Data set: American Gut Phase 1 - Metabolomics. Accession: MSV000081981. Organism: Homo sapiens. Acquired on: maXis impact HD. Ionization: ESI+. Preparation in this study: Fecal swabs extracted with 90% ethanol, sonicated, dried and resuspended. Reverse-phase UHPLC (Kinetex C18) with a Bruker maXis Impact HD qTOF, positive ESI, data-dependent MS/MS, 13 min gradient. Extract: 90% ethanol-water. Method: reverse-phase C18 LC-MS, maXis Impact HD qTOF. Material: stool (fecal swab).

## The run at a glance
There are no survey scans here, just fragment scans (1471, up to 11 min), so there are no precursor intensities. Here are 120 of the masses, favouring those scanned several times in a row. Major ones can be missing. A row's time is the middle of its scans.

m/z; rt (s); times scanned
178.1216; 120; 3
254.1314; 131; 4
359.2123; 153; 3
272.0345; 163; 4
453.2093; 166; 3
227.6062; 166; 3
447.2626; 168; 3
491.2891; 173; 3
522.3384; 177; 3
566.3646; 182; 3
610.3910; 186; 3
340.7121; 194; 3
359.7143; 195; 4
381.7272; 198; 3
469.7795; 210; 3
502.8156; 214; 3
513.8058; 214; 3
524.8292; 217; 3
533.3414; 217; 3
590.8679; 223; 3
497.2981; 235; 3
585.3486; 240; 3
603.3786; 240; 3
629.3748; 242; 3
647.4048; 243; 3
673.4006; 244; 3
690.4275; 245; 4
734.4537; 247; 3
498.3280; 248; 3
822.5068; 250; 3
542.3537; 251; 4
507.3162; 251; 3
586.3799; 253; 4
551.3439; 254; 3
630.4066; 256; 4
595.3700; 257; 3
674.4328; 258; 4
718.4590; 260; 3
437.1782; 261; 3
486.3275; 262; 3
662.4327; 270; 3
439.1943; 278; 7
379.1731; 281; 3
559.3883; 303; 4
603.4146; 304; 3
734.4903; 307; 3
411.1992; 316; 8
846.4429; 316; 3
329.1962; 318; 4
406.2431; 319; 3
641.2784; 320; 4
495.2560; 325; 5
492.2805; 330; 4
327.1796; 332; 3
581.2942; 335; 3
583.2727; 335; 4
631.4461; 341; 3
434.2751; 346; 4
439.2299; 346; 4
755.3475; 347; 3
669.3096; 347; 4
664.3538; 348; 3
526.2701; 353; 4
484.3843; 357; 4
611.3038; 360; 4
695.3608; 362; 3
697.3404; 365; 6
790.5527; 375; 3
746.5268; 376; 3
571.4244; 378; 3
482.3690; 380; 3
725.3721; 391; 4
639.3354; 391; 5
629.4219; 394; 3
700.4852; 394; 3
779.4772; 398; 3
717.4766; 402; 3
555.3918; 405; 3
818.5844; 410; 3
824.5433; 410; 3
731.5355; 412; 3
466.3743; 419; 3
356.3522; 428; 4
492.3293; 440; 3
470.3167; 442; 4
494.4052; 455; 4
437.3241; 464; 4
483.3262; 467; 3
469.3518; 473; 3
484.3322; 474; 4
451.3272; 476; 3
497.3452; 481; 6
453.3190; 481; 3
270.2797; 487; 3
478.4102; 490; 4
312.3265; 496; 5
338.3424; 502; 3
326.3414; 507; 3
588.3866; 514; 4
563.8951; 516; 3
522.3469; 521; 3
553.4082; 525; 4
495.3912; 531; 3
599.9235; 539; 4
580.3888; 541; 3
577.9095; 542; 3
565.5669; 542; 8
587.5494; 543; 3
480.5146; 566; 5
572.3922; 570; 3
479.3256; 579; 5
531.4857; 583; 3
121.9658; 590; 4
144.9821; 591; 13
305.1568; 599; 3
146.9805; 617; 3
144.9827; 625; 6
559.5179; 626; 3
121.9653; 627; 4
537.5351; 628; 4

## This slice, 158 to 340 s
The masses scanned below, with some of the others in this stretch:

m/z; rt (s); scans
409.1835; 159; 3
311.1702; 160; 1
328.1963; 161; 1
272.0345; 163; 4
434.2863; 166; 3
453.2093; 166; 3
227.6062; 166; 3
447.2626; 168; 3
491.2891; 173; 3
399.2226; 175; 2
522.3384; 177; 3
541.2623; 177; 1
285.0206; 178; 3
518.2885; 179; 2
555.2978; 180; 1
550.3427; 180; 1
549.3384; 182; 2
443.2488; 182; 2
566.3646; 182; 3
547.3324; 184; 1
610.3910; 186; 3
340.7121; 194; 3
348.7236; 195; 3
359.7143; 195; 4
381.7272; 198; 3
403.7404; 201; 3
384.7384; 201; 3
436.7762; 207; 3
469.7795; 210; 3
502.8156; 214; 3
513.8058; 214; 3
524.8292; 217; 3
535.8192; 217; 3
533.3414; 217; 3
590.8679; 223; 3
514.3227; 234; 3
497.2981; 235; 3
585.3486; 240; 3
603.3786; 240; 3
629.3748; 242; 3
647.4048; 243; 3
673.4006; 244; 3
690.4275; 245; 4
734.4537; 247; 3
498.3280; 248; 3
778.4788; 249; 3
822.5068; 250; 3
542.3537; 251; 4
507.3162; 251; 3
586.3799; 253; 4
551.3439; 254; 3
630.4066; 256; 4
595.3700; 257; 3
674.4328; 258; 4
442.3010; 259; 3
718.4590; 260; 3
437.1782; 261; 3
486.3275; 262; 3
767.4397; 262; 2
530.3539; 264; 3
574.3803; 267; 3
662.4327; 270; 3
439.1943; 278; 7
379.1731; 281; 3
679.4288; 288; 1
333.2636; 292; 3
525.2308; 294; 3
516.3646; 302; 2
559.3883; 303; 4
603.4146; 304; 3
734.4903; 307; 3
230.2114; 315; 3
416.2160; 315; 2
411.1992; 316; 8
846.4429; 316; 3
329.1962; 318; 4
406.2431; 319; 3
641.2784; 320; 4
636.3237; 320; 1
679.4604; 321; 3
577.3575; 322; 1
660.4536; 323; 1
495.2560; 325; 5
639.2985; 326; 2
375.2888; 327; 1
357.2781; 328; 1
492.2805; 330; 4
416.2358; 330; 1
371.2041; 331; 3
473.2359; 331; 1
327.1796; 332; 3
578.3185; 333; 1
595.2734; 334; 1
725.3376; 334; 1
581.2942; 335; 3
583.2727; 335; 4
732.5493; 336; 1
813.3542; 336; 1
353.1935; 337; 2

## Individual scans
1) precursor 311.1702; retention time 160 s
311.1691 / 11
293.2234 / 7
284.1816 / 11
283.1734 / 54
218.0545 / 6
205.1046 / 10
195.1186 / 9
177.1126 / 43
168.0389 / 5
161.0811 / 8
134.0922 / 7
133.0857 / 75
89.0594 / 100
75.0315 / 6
Tentatively O=COCCOCCOCCOCCOCCOCCO (C13H26O8, [M+H]+).
Ranked candidates for C13H26O8 [M+H]+: O=COCCOCCOCCOCCOCCOCCO (0.68); other (0.32)
Fragment ions: 89.0594 C4H9O2+; 161.0811 C7H13O4+ (C6H14O4 lost); 283.1734 C12H27O7+ (CO lost); 311.1691 C13H27O8+ (precursor)

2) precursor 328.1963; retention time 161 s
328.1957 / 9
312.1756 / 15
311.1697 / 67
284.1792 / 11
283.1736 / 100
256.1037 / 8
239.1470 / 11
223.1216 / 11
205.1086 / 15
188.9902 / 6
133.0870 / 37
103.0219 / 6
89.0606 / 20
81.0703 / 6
Comes out with scan 1, and together they fit one molecule, C13H26O8, as [M+H]+ there and [M+NH4]+ here. The ion is then C13H30NO8+.
Fragment ions: 81.0703 C6H9+; 239.1470 C10H23O6+ (C3H7NO2 lost); 256.1037 C8H18NO8+ (C5H12 lost); 283.1736 C12H27O7+ (CH3NO lost); 311.1697 C13H27O8+ (NH3 lost); 328.1957 C13H30NO8+ (precursor)

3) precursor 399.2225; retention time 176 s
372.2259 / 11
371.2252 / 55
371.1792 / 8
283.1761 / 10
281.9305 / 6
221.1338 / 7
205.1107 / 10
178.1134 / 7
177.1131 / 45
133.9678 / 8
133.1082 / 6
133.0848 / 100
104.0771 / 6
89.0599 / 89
Ion C17H35O10+, likely [M+H]+ of C17H34O10; structure open. A better scan would help confirm this.
Ranked candidates for C17H34O10 [M+H]+: O=C(O)CCOCCOCCOCCOCCOCCOCCOCCO (0.31); COC(=O)COCCOCCOCCOCCOCCOCCOCCO (0.04); other (0.65)
Fragment ions: 89.0599 C4H9O2+; 283.1761 C12H27O7+ (C5H8O3 lost); 371.2252 C16H35O9+ (CO lost)

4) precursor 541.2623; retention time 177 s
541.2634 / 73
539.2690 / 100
Best ion formula, uncertain: C22H46KO12+. This ion alone may not settle the call. Much of the strong signal is not assigned to this ion.

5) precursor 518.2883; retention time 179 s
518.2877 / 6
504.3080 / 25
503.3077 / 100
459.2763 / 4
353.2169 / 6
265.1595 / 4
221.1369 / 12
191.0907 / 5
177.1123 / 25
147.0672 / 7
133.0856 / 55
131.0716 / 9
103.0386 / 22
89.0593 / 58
Low-mass fragments fit 103.0386 C4H7O3+, 89.0593 C4H9O2+.

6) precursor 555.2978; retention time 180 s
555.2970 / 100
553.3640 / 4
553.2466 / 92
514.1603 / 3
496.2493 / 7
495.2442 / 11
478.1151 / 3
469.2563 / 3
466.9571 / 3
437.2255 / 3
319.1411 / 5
Ion formula C23H48NaO13+; adduct and structure open. This ion alone may not settle the call.

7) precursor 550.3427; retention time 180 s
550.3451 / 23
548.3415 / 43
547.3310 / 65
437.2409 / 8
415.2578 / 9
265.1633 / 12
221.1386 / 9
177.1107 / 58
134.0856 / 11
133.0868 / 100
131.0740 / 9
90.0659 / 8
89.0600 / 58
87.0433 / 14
Ion formula C23H52NO13+; adduct and structure open. A better scan would help confirm this.

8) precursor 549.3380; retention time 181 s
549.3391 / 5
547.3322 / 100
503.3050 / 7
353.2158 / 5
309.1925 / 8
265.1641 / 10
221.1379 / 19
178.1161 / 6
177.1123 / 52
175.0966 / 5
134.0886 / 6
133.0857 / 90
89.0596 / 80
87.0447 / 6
Low-mass fragments fit 89.0596 C4H9O2+, 87.0447 C4H7O2+.

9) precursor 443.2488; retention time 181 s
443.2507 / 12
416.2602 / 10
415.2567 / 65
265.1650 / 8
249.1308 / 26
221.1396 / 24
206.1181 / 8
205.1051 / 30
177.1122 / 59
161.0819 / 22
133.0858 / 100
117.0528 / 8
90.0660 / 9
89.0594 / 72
Ion C19H39O11+, likely [M+H]+ of C19H38O11; structure open. A better scan would help confirm this.
Ranked candidates for C19H38O11 [M+H]+: O=C(O)CCOCCOCCOCCOCCOCCOCCOCCOCCO (0.27); COC(=O)COCCOCCOCCOCCOCCOCCOCCOCCO (0.07); other (0.66)
Fragment ions: 89.0594 C4H9O2+; 265.1650 C12H25O6+ (C7H14O5 lost); 443.2507 C19H39O11+ (precursor)

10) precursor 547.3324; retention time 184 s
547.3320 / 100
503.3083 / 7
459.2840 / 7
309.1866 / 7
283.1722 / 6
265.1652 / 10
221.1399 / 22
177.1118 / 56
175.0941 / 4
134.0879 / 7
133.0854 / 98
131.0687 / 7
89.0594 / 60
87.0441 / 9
[M+H]+ of C24H50O13, probably dodecaethylene glycol, OCCOCCOCCOCCOCCOCCOCCOCCOCCOCCOCCOCCO. Class: Organooxygen compounds.
Ranked candidates for C24H50O13 [M+H]+: dodecaethylene glycol, OCCOCCOCCOCCOCCOCCOCCOCCOCCOCCOCCOCCO (0.71); other (0.29)
Fragment ions: 87.0441 C4H7O2+; 89.0594 C4H9O2+ (piece *CCOCCO); 265.1652 C12H25O6+ (piece *CCOCCOCCOCCOCCOCCO); 503.3083 C22H47O12+ (C2H4O lost); 547.3320 C24H51O13+ (precursor)

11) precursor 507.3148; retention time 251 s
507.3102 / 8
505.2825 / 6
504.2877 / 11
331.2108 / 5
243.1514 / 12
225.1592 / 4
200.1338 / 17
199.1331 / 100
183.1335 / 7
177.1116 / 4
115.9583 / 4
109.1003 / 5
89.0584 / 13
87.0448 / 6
Low-mass fragments fit 109.1003 C8H13+, 87.0448 C4H7O2+.

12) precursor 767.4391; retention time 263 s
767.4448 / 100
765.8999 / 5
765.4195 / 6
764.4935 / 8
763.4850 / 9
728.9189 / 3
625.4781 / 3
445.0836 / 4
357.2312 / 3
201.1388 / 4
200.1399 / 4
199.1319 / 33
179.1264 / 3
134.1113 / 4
Not annotated.

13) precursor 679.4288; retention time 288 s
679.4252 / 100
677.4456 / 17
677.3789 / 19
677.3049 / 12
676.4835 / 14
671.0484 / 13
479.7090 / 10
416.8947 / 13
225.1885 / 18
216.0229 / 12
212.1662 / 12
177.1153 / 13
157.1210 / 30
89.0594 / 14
Low-mass fragments fit 89.0594 C4H9O2+.

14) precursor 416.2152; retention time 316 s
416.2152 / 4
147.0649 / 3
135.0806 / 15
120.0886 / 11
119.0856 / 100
Low-mass fragments fit 135.0806 C9H11O+, 119.0856 C9H11+.

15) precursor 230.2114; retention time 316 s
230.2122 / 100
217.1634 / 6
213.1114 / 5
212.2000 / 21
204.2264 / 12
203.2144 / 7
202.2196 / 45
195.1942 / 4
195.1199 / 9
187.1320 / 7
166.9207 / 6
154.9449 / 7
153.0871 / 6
Ion formula C13H28NO2+; adduct and structure open. A better scan would help confirm this.

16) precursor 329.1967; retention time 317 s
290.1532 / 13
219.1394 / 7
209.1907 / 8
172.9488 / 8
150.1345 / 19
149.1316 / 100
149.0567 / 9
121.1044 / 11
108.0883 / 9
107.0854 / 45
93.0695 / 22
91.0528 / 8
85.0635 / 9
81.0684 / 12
Ion formula C17H29O6+; adduct and structure open. A better scan would help confirm this.
Fragment ions: 93.0695 C7H9+; 107.0854 C8H11+; 149.1316 C11H17+ (C6H12O6 lost); 209.1907 C14H25O+ (C3H4O5 lost)

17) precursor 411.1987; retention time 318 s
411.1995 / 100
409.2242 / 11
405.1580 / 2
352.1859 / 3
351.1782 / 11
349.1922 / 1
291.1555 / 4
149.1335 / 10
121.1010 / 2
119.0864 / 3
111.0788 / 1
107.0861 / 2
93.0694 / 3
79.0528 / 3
Best ion formula, uncertain: C19H32NaO8+. A better scan would help confirm this.

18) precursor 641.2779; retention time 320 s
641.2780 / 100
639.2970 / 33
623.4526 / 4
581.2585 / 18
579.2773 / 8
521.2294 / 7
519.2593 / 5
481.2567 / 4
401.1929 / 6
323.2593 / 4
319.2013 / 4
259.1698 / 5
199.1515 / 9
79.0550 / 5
Best ion formula, uncertain: C29H46NaO14+. A better scan would help confirm this.

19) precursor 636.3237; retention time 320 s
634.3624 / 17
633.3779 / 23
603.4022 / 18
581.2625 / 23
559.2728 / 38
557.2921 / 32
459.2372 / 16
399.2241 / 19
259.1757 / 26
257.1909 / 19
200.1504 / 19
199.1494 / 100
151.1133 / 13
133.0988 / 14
Best ion formula, uncertain: C29H50NO14+. This ion alone may not settle the call.

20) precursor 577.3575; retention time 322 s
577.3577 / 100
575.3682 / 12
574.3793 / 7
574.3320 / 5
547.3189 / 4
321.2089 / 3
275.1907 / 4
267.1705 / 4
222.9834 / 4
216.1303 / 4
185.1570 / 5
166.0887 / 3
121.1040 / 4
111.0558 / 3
Low-mass fragments fit 111.0558 C5H7N2O+.

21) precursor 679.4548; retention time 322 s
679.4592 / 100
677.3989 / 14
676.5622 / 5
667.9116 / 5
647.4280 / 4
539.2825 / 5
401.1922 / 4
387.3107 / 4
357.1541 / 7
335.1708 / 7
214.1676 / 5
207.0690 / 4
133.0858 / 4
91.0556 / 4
Losses from the precursor: CH4O to 647.4280.

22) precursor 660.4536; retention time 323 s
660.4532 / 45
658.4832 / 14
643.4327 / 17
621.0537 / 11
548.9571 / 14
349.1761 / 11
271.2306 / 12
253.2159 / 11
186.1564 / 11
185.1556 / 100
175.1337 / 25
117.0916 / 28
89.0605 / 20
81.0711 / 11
Best ion formula, uncertain: C31H66NO13+.

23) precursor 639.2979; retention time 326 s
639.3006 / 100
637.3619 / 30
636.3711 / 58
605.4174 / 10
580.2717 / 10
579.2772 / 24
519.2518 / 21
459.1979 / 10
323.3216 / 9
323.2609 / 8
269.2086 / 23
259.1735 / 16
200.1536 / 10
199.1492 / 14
Best ion formula, uncertain: C30H48NaO13+. A better scan would help confirm this.

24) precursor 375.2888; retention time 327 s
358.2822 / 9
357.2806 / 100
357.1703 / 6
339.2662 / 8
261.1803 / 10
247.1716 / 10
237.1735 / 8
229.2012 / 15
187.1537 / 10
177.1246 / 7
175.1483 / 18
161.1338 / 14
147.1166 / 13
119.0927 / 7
Ion formula C24H39O3+; adduct and structure open.

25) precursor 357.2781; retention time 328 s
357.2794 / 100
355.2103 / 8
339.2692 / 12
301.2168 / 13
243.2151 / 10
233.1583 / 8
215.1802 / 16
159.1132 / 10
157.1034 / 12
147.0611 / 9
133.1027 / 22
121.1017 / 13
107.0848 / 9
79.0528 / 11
Best ion formula, uncertain: C24H37O2+.

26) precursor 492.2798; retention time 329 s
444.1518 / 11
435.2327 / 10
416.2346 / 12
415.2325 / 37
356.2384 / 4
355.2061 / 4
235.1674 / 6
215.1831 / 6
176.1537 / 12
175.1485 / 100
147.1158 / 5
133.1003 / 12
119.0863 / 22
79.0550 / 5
Ion C23H42NO10+, likely [M+NH4]+ of C23H38O10; structure open.
Ranked candidates for C23H38O10 [M+NH4]+: (4,6,7,9-tetraacetyloxy-5-propyldecan-2-yl) acetate, CCCC(C(CC(C)OC(C)=O)OC(C)=O)C(OC(C)=O)C(CC(C)OC(C)=O)OC(C)=O (0.09); CCCC(CC(CC(CC(CC(C)OC(C)=O)OC(C)=O)OC(C)=O)OC(C)=O)OC(C)=O (in silico) (0.05); other (0.86)
Fragment ions: 79.0550 C6H7+; 119.0863 C9H11+; 147.1158 C11H15+; 175.1485 C13H19+; 235.1674 C15H23O2+; 415.2325 C21H35O8+ (C2H7NO2 lost)

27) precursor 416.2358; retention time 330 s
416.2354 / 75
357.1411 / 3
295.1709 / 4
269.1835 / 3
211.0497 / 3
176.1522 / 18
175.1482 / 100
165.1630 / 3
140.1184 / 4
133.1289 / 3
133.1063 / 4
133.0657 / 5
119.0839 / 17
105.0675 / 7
Ion C23H34N3O2S+, likely [M+H]+ of C23H33N3O2S; structure open.
Ranked candidates for C23H33N3O2S [M+H]+: Cc1cc(C(C)(C)C)cc(C)c1CN1CCN(c2ccc(S(N)(=O)=O)cc2)CC1 (0.53); other (0.47)
Fragment ions: 175.1482 C13H19+; 416.2354 C23H34N3O2S+ (precursor)

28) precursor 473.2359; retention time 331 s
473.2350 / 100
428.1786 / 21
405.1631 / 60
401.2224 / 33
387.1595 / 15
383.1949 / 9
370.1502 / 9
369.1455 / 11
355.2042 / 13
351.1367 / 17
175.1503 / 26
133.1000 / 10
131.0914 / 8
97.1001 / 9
Losses from the precursor: C2H7N to 428.1786. Low-mass fragments fit 97.1001 C7H13+.

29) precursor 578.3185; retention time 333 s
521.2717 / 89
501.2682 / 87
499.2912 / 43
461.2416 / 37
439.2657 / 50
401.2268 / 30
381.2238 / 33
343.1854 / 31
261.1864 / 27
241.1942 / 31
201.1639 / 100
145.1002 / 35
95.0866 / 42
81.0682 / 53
Best ion formula, uncertain: C27H48NO12+. A better scan would help confirm this.
Fragment ions: 145.1002 C11H13+; 201.1639 C15H21+; 241.1942 C18H25+; 439.2657 C24H39O7+ (C3H9NO5 lost); 461.2416 C25H35NO7+•; 499.2912 C26H43O9+ (CH5NO3 lost); 501.2682 C25H41O10+ (C2H7NO2 lost)

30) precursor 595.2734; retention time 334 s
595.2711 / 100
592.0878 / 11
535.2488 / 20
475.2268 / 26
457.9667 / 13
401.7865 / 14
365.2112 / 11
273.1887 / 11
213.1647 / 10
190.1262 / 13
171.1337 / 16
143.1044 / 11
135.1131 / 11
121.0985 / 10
Best ion formula, uncertain: C28H44NaO12+. A better scan would help confirm this.

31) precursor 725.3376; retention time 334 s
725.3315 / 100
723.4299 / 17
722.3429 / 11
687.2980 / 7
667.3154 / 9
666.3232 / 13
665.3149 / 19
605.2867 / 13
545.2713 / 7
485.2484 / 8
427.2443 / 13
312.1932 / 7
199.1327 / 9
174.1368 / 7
Best ion formula, uncertain: C34H54NaO15+. A better scan would help confirm this.

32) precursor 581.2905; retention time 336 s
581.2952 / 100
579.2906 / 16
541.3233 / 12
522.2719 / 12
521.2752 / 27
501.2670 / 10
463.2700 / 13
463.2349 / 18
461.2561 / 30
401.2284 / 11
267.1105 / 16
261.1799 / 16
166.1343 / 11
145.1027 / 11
Best ion formula, uncertain: C28H46NaO11+. A better scan would help confirm this.

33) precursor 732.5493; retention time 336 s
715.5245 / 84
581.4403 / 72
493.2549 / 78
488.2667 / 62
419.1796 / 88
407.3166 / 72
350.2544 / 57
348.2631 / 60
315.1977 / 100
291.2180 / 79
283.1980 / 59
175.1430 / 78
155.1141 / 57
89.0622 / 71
Best ion formula, uncertain: C36H78NO13+. A better scan would help confirm this. Much of the strong signal is not assigned to this ion.

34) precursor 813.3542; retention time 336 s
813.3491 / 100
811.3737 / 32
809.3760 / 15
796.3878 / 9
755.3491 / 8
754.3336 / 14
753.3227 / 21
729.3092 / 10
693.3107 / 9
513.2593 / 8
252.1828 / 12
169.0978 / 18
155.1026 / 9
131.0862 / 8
Low-mass fragments fit 131.0862 C10H11+.

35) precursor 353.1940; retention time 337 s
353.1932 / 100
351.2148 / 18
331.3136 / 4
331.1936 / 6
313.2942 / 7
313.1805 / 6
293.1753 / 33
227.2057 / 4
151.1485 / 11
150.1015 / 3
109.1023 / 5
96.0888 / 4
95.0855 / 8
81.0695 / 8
Best ion formula, uncertain: C17H30NaO6+. A better scan would help confirm this.
Fragment ions: 81.0695 C6H9+; 95.0855 C7H11+; 151.1485 C11H19+; 293.1753 C17H25O4+; 353.1932 C17H30NaO6+ (precursor)

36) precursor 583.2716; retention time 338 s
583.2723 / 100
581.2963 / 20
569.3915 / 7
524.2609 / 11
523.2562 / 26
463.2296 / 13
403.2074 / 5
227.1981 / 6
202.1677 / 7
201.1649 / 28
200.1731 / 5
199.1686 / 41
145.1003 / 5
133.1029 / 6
Best ion formula, uncertain: C27H44NaO12+. A better scan would help confirm this.

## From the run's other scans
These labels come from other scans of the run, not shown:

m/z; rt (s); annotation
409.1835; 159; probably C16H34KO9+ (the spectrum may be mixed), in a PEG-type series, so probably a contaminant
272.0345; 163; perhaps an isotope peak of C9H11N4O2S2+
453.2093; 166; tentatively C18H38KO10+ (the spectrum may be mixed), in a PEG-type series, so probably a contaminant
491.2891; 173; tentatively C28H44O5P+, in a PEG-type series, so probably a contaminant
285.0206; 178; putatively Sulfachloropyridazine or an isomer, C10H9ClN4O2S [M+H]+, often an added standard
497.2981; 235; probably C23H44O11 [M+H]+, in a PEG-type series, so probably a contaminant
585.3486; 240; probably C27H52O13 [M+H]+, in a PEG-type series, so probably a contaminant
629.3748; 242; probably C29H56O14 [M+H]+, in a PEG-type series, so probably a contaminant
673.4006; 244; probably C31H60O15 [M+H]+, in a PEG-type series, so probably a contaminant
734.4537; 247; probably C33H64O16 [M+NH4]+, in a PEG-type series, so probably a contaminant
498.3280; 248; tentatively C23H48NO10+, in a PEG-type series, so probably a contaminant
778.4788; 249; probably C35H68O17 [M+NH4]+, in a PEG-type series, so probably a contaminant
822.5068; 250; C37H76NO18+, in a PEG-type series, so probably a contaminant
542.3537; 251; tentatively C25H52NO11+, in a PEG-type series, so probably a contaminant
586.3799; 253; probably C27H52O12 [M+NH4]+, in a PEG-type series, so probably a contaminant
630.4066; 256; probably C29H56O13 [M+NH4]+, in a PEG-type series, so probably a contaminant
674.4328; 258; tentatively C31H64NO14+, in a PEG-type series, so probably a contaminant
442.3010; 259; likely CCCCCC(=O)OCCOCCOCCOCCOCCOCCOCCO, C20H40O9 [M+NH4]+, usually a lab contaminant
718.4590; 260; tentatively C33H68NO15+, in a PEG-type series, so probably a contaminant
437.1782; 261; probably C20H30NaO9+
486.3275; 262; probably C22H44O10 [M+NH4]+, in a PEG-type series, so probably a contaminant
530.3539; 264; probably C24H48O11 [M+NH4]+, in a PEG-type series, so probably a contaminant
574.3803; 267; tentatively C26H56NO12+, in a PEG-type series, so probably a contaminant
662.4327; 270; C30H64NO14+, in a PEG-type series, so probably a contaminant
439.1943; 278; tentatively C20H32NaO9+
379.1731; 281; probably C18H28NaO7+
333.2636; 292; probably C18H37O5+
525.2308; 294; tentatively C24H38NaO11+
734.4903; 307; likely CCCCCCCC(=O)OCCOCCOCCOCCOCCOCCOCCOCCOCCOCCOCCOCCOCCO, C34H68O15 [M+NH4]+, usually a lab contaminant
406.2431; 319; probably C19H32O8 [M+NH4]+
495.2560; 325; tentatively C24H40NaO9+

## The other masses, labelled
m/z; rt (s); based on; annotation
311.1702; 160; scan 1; tentatively O=COCCOCCOCCOCCOCCOCCO, C13H26O8 [M+H]+, usually a lab contaminant
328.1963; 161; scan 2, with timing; probably [M+NH4]+ of the molecule that gives 311.1702 (tentatively O=COCCOCCOCCOCCOCCOCCO), usually a lab contaminant
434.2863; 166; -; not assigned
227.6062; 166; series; likely an ethoxylated polymer, in a series 44.026 Da apart in neutral mass
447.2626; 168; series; likely an ethoxylated polymer, in a series 44.026 Da apart in neutral mass
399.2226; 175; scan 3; probably C17H34O10 [M+H]+, in a PEG-type series, so probably a contaminant
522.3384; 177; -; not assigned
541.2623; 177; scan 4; tentatively C22H46KO12+ (the spectrum may be mixed), in a PEG-type series, so probably a contaminant
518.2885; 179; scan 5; not assigned
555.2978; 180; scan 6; probably C23H48NaO13+
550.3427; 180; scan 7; probably C23H52NO13+
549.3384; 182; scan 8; not assigned
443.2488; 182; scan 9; probably C19H38O11 [M+H]+, in a PEG-type series, so probably a contaminant
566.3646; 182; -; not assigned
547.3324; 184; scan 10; likely dodecaethylene glycol, C24H50O13 [M+H]+, usually a lab contaminant
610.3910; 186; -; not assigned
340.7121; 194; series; likely an ethoxylated polymer, in a series 44.026 Da apart in neutral mass
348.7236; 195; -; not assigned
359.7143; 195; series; likely an ethoxylated polymer, in a series 44.026 Da apart in neutral mass
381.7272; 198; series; likely an ethoxylated polymer, in a series 44.026 Da apart in neutral mass
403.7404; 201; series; likely an ethoxylated polymer, in a series 44.026 Da apart in neutral mass
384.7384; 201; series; likely an ethoxylated polymer, in a series 44.026 Da apart in neutral mass
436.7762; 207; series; likely an ethoxylated polymer, in a series 44.026 Da apart in neutral mass
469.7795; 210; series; likely an ethoxylated polymer, in a series 44.026 Da apart in neutral mass
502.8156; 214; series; likely an ethoxylated polymer, in a series 44.026 Da apart in neutral mass
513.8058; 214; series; likely an ethoxylated polymer, in a series 44.026 Da apart in neutral mass
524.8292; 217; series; likely an ethoxylated polymer, in a series 44.026 Da apart in neutral mass
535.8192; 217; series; likely an ethoxylated polymer, in a series 44.026 Da apart in neutral mass
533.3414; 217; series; likely an ethoxylated polymer, in a series 44.026 Da apart in neutral mass
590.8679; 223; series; likely an ethoxylated polymer, in a series 44.026 Da apart in neutral mass
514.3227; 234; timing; probably [M+NH4]+ of the molecule that gives 497.2981 (C23H44O11), in a PEG-type series, so probably a contaminant
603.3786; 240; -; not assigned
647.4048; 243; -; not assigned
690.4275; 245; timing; probably [M+NH4]+ of the molecule that gives 673.4006 (C31H60O15), in a PEG-type series, so probably a contaminant
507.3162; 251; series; likely an ethoxylated polymer, in a series 44.026 Da apart in neutral mass
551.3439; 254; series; likely an ethoxylated polymer, in a series 44.026 Da apart in neutral mass
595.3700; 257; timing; probably [M+H-H2O]+ of the molecule that gives 630.4066 (C29H56O13), in a PEG-type series, so probably a contaminant
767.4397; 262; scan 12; not assigned
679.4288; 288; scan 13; not assigned
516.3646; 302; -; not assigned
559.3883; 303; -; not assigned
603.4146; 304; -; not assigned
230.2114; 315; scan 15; probably C13H28NO2+
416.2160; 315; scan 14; not assigned
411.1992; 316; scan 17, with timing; probably [M+Na]+ of the molecule that gives 406.2431 (C19H32O8)
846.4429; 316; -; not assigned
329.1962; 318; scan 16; probably C17H29O6+
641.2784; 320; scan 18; tentatively C29H46NaO14+
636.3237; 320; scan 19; tentatively C29H50NO14+
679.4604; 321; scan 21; not assigned
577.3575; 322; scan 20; not assigned
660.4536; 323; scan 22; tentatively C31H66NO13+
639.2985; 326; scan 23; tentatively C30H48NaO13+
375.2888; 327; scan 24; probably C24H39O3+
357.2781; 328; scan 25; tentatively C24H37O2+
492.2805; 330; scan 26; probably C23H38O10 [M+NH4]+
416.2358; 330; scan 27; probably C23H33N3O2S [M+H]+
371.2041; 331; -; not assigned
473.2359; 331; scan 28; not assigned
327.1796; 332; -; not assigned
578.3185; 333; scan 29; tentatively C27H48NO12+
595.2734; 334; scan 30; tentatively C28H44NaO12+
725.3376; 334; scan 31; tentatively C34H54NaO15+
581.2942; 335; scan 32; tentatively C28H46NaO11+
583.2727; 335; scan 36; tentatively C27H44NaO12+
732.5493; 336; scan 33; tentatively C36H78NO13+ (the spectrum may be mixed)
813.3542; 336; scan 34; not assigned
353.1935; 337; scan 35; tentatively C17H30NaO6+

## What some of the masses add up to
- At 160 s, 2 masses probably come from one molecule, tentatively O=COCCOCCOCCOCCOCCOCCO (C13H26O8), usually a lab contaminant: 311.1702 [M+H]+ and 328.1963 [M+NH4]+.
- At 235 s, 2 masses probably come from one molecule, C23H44O11, in a PEG-type series, so probably a contaminant: 497.2981 [M+H]+ and 514.3227 [M+NH4]+.
- At 244 s, 2 masses probably come from one molecule, C31H60O15, in a PEG-type series, so probably a contaminant: 673.4006 [M+H]+ and 690.4275 [M+NH4]+.
- At 256 s, 2 masses probably come from one molecule, C29H56O13, in a PEG-type series, so probably a contaminant: 630.4066 [M+NH4]+ and 595.3700 [M+H-H2O]+.
- At 319 s, 2 masses probably come from one molecule, C19H32O8: 406.2431 [M+NH4]+ and 411.1992 [M+Na]+.